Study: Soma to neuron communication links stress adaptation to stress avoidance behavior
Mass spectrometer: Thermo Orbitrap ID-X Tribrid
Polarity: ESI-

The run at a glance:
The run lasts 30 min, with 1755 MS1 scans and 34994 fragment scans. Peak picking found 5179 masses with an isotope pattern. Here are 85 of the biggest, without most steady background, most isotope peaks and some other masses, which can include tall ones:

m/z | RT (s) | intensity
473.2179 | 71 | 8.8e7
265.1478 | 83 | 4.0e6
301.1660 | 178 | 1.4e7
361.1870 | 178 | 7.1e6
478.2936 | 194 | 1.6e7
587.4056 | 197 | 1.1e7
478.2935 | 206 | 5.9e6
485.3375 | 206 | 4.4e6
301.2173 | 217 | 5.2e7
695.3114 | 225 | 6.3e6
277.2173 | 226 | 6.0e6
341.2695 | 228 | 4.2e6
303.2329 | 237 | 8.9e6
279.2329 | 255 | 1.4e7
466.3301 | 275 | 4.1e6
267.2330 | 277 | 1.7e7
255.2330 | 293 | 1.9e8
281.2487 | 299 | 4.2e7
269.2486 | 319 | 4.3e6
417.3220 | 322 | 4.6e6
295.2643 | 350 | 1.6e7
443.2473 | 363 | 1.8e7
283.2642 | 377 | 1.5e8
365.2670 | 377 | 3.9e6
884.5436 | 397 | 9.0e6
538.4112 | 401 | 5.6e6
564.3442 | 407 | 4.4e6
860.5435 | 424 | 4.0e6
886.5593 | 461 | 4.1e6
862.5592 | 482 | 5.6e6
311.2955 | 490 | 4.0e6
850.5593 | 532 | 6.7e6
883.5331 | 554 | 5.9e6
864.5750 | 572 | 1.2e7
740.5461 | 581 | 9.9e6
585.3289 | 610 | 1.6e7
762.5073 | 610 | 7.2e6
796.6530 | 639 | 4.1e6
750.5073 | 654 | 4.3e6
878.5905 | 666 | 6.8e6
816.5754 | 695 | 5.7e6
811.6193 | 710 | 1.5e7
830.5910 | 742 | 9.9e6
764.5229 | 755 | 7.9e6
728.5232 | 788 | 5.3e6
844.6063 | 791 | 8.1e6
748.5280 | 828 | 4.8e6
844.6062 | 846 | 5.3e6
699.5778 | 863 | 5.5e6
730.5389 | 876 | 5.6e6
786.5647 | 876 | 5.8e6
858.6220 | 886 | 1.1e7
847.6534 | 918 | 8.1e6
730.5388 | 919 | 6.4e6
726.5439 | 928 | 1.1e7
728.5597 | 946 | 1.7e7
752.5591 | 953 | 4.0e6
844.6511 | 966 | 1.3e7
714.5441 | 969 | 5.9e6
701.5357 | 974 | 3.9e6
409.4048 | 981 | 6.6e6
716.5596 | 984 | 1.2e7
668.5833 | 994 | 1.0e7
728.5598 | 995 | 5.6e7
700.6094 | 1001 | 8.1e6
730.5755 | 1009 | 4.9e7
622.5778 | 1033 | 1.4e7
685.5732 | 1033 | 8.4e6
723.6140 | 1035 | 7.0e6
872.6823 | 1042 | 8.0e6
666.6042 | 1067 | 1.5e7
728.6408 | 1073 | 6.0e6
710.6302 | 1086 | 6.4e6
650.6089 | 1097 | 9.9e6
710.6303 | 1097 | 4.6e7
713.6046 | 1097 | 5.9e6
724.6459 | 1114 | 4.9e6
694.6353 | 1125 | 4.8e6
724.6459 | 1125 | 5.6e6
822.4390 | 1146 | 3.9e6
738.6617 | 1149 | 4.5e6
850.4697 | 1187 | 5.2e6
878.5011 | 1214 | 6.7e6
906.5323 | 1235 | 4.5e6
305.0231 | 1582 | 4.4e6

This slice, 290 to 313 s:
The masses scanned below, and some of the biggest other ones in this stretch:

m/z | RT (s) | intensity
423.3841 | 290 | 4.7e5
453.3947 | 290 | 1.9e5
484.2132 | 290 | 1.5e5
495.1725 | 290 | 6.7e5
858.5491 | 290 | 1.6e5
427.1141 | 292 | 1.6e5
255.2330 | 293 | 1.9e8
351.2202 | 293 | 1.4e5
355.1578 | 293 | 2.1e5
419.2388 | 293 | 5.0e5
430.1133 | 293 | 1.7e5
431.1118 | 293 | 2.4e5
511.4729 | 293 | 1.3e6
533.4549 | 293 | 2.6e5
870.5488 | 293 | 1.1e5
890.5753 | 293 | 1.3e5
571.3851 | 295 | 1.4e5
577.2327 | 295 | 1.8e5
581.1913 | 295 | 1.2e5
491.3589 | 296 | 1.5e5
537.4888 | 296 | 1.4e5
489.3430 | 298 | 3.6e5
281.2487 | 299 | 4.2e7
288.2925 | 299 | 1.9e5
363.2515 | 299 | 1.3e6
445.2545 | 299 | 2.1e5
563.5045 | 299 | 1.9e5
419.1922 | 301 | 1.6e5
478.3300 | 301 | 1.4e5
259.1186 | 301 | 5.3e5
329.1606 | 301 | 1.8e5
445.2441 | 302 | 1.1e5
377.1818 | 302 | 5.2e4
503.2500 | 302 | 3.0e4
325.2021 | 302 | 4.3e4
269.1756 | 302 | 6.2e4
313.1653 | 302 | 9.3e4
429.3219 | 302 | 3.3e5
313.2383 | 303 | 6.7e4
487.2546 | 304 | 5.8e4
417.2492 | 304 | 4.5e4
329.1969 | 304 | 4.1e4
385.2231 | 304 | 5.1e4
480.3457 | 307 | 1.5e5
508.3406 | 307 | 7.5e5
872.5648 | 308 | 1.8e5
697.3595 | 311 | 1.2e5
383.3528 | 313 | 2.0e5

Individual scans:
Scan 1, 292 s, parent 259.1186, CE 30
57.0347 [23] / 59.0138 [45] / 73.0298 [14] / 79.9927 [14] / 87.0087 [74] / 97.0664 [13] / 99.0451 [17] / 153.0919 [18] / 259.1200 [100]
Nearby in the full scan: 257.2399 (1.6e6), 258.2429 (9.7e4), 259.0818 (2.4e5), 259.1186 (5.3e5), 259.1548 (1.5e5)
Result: Ion formula C12H19O6-; adduct and structure open.
Annotated peaks:
m/z 57.0347 C3H5O-
m/z 59.0138 C2H3O2-
m/z 73.0298 C3H5O2-
m/z 87.0087 C3H3O3-
m/z 97.0664 C6H9O-
m/z 99.0451 C5H7O2-
m/z 153.0919 C9H13O2-
m/z 259.1200 C12H19O6- (precursor)

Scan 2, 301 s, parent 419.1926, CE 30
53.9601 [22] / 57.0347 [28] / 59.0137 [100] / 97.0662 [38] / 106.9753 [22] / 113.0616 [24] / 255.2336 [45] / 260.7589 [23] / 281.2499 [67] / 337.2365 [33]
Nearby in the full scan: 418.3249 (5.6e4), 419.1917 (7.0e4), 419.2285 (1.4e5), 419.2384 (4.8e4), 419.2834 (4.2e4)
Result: Ion formula probably C19H31O10-. This scan alone may not settle the call. The spectrum may be mixed.
Annotated peaks:
m/z 57.0347 C3H5O-
m/z 59.0137 C2H3O2-
m/z 97.0662 C6H9O-
m/z 113.0616 C6H9O2-

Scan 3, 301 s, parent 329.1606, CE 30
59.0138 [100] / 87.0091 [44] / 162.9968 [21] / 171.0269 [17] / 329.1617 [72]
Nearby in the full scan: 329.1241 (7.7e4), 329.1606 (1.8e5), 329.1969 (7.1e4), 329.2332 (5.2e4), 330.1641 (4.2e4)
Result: Ion formula probably C16H25O7-. The spectrum may be mixed.
Annotated peaks:
m/z 59.0138 C2H3O2-
m/z 87.0091 C3H3O3-
m/z 329.1617 C16H25O7- (precursor)

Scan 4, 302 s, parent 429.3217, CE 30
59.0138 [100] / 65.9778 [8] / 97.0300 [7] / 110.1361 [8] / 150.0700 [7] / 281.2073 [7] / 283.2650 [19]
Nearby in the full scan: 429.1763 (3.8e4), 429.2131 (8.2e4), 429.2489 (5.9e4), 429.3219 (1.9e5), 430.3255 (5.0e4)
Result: Ion formula C24H45O6-; adduct and structure open.
Annotated peaks:
m/z 59.0138 C2H3O2-
m/z 97.0300 C5H5O2-
m/z 283.2650 C18H35O2-

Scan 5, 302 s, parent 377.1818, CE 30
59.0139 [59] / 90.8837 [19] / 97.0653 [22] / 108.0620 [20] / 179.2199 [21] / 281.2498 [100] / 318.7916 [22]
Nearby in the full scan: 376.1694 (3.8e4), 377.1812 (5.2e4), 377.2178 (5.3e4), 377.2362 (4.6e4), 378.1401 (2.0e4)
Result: Ion formula probably C17H29O9-. This scan alone may not settle the call. Much of the strong signal is not assigned to this ion. The spectrum may be mixed.

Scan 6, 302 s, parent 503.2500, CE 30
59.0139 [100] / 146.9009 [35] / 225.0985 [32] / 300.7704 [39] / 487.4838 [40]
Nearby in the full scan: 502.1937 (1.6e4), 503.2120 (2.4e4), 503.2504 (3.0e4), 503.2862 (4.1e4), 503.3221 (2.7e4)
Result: Ion formula probably C24H39O11-. This ion alone may not settle the call. The spectrum may be mixed.
Annotated peaks:
m/z 59.0139 C2H3O2-
m/z 225.0985 C8H17O7-

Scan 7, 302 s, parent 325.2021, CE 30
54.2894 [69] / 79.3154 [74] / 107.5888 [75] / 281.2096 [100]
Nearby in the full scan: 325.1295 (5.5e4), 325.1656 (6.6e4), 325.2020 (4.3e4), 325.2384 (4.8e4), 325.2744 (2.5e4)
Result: Ion formula probably C18H29O5-. This ion alone may not settle the call. The spectrum may be mixed.

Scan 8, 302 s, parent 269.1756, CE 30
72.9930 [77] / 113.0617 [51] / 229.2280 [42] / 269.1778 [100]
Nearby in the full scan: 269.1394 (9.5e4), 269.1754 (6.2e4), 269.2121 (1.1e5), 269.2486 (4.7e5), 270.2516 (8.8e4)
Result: Ion formula probably C15H25O4-. This scan alone may not settle the call. The spectrum may be mixed.
Annotated peaks:
m/z 72.9930 C2HO3-
m/z 113.0617 C6H9O2-
m/z 269.1778 C15H25O4- (precursor)

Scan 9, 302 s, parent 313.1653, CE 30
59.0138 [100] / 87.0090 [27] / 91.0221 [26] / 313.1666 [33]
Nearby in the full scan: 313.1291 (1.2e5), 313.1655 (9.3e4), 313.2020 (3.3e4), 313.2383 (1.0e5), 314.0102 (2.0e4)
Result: Ion formula probably C16H25O6-. This scan alone may not settle the call. The spectrum may be mixed.
Annotated peaks:
m/z 59.0138 C2H3O2-
m/z 87.0090 C3H3O3-
m/z 313.1666 C16H25O6- (precursor)

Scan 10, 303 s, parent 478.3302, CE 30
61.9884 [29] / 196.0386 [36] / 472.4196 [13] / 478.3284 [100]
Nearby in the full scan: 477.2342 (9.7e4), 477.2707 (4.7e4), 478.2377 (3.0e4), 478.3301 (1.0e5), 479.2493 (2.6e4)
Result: Ion formula C24H49NO6P-; adduct and structure open. This scan alone may not settle the call.
Annotated peaks:
m/z 196.0386 C5H11NO5P-
m/z 478.3284 C24H49NO6P- (precursor)

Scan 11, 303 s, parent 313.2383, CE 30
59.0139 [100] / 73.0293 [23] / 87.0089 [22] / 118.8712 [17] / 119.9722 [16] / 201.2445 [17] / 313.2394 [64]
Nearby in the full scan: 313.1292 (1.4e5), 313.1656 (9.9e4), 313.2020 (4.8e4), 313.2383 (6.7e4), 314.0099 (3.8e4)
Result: Ion formula probably C18H33O4-. The spectrum may be mixed.
Annotated peaks:
m/z 59.0139 C2H3O2-
m/z 73.0293 C3H5O2-
m/z 87.0089 C3H3O3-
m/z 313.2394 C18H33O4- (precursor)

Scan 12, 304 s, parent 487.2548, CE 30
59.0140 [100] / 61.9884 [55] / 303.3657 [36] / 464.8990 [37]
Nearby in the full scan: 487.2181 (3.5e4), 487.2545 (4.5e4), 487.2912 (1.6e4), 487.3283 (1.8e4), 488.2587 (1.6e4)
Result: Ion formula probably C24H39O10-. This scan alone may not settle the call. Much of the strong signal is not assigned to this ion. The spectrum may be mixed.

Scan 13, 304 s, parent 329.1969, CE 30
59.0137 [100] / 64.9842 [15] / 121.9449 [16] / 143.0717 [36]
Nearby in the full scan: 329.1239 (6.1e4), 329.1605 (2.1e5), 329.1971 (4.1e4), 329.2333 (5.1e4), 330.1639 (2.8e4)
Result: Ion formula C17H29O6-; adduct and structure open.
Annotated peaks:
m/z 59.0137 C2H3O2-
m/z 143.0717 C7H11O3-

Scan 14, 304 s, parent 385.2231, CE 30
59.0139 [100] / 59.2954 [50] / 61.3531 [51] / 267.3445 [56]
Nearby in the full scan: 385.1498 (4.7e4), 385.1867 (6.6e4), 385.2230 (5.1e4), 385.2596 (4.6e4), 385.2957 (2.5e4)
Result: Ion formula probably C20H33O7-. This scan alone may not settle the call. The spectrum may be mixed.

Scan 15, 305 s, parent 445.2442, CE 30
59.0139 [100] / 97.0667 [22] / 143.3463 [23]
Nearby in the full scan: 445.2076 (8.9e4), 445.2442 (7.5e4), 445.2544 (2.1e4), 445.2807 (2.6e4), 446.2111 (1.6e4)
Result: Ion formula probably C22H37O9-. This scan alone may not settle the call. The spectrum may be mixed.
Annotated peaks:
m/z 59.0139 C2H3O2-
m/z 97.0667 C6H9O-

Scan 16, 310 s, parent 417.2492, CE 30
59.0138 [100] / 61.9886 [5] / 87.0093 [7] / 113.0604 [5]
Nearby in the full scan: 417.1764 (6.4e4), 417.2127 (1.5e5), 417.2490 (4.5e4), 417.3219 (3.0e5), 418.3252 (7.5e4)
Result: Ion formula C21H37O8-; adduct and structure open.
Annotated peaks:
m/z 59.0138 C2H3O2-
m/z 87.0093 C3H3O3-
m/z 113.0604 C6H9O2-

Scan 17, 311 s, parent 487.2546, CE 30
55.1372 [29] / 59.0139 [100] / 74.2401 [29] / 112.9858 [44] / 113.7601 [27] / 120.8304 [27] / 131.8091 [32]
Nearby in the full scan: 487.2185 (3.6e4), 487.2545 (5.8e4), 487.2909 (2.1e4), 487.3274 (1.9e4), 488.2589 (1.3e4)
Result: Ion formula probably C24H39O10-. This ion alone may not settle the call. Much of the strong signal is not assigned to this ion. The spectrum may be mixed.

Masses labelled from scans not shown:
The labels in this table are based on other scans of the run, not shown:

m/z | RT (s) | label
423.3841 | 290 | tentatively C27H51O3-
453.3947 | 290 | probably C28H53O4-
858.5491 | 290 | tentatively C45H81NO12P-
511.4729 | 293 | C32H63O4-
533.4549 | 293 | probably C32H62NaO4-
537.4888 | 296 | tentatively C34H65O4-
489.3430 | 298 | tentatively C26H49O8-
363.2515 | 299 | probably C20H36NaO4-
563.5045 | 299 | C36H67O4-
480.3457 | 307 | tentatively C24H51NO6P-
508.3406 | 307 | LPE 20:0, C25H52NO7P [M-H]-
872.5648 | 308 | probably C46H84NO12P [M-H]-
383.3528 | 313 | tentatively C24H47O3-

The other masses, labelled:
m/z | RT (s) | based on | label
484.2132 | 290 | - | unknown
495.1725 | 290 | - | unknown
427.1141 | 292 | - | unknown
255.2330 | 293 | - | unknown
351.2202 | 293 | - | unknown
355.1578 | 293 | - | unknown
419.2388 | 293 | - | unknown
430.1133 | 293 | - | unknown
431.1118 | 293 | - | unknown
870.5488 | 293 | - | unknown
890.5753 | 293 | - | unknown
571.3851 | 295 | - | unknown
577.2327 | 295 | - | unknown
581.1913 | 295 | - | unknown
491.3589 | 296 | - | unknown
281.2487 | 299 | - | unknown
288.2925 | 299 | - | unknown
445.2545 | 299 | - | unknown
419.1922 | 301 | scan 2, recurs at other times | tentatively C19H31O10- (the spectrum may be mixed) (perhaps background, or a peak's tail)
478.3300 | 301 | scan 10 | probably C24H49NO6P-
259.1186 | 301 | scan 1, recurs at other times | C12H19O6- (perhaps background, or a peak's tail)
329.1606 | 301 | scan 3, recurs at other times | tentatively C16H25O7- (the spectrum may be mixed) (perhaps background, or a peak's tail)
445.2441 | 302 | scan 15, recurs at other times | tentatively C22H37O9- (the spectrum may be mixed) (perhaps background, or a peak's tail)
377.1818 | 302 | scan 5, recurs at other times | tentatively C17H29O9- (the spectrum may be mixed) (perhaps background, or a peak's tail)
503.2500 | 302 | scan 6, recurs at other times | tentatively C24H39O11- (the spectrum may be mixed) (perhaps background, or a peak's tail)
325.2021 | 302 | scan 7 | tentatively C18H29O5- (the spectrum may be mixed)
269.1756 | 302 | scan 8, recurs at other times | tentatively C15H25O4- (the spectrum may be mixed) (perhaps background, or a peak's tail)
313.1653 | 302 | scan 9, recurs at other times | tentatively C16H25O6- (the spectrum may be mixed) (perhaps background, or a peak's tail)
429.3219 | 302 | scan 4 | C24H45O6-
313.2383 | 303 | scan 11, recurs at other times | tentatively C18H33O4- (the spectrum may be mixed) (perhaps background, or a peak's tail)
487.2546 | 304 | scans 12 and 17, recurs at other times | tentatively C24H39O10- (the spectrum may be mixed) (perhaps background, or a peak's tail)
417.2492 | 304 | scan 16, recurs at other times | C21H37O8- (perhaps background, or a peak's tail)
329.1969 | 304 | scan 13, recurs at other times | C17H29O6- (perhaps background, or a peak's tail)
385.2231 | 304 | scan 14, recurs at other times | tentatively C20H33O7- (the spectrum may be mixed) (perhaps background, or a peak's tail)
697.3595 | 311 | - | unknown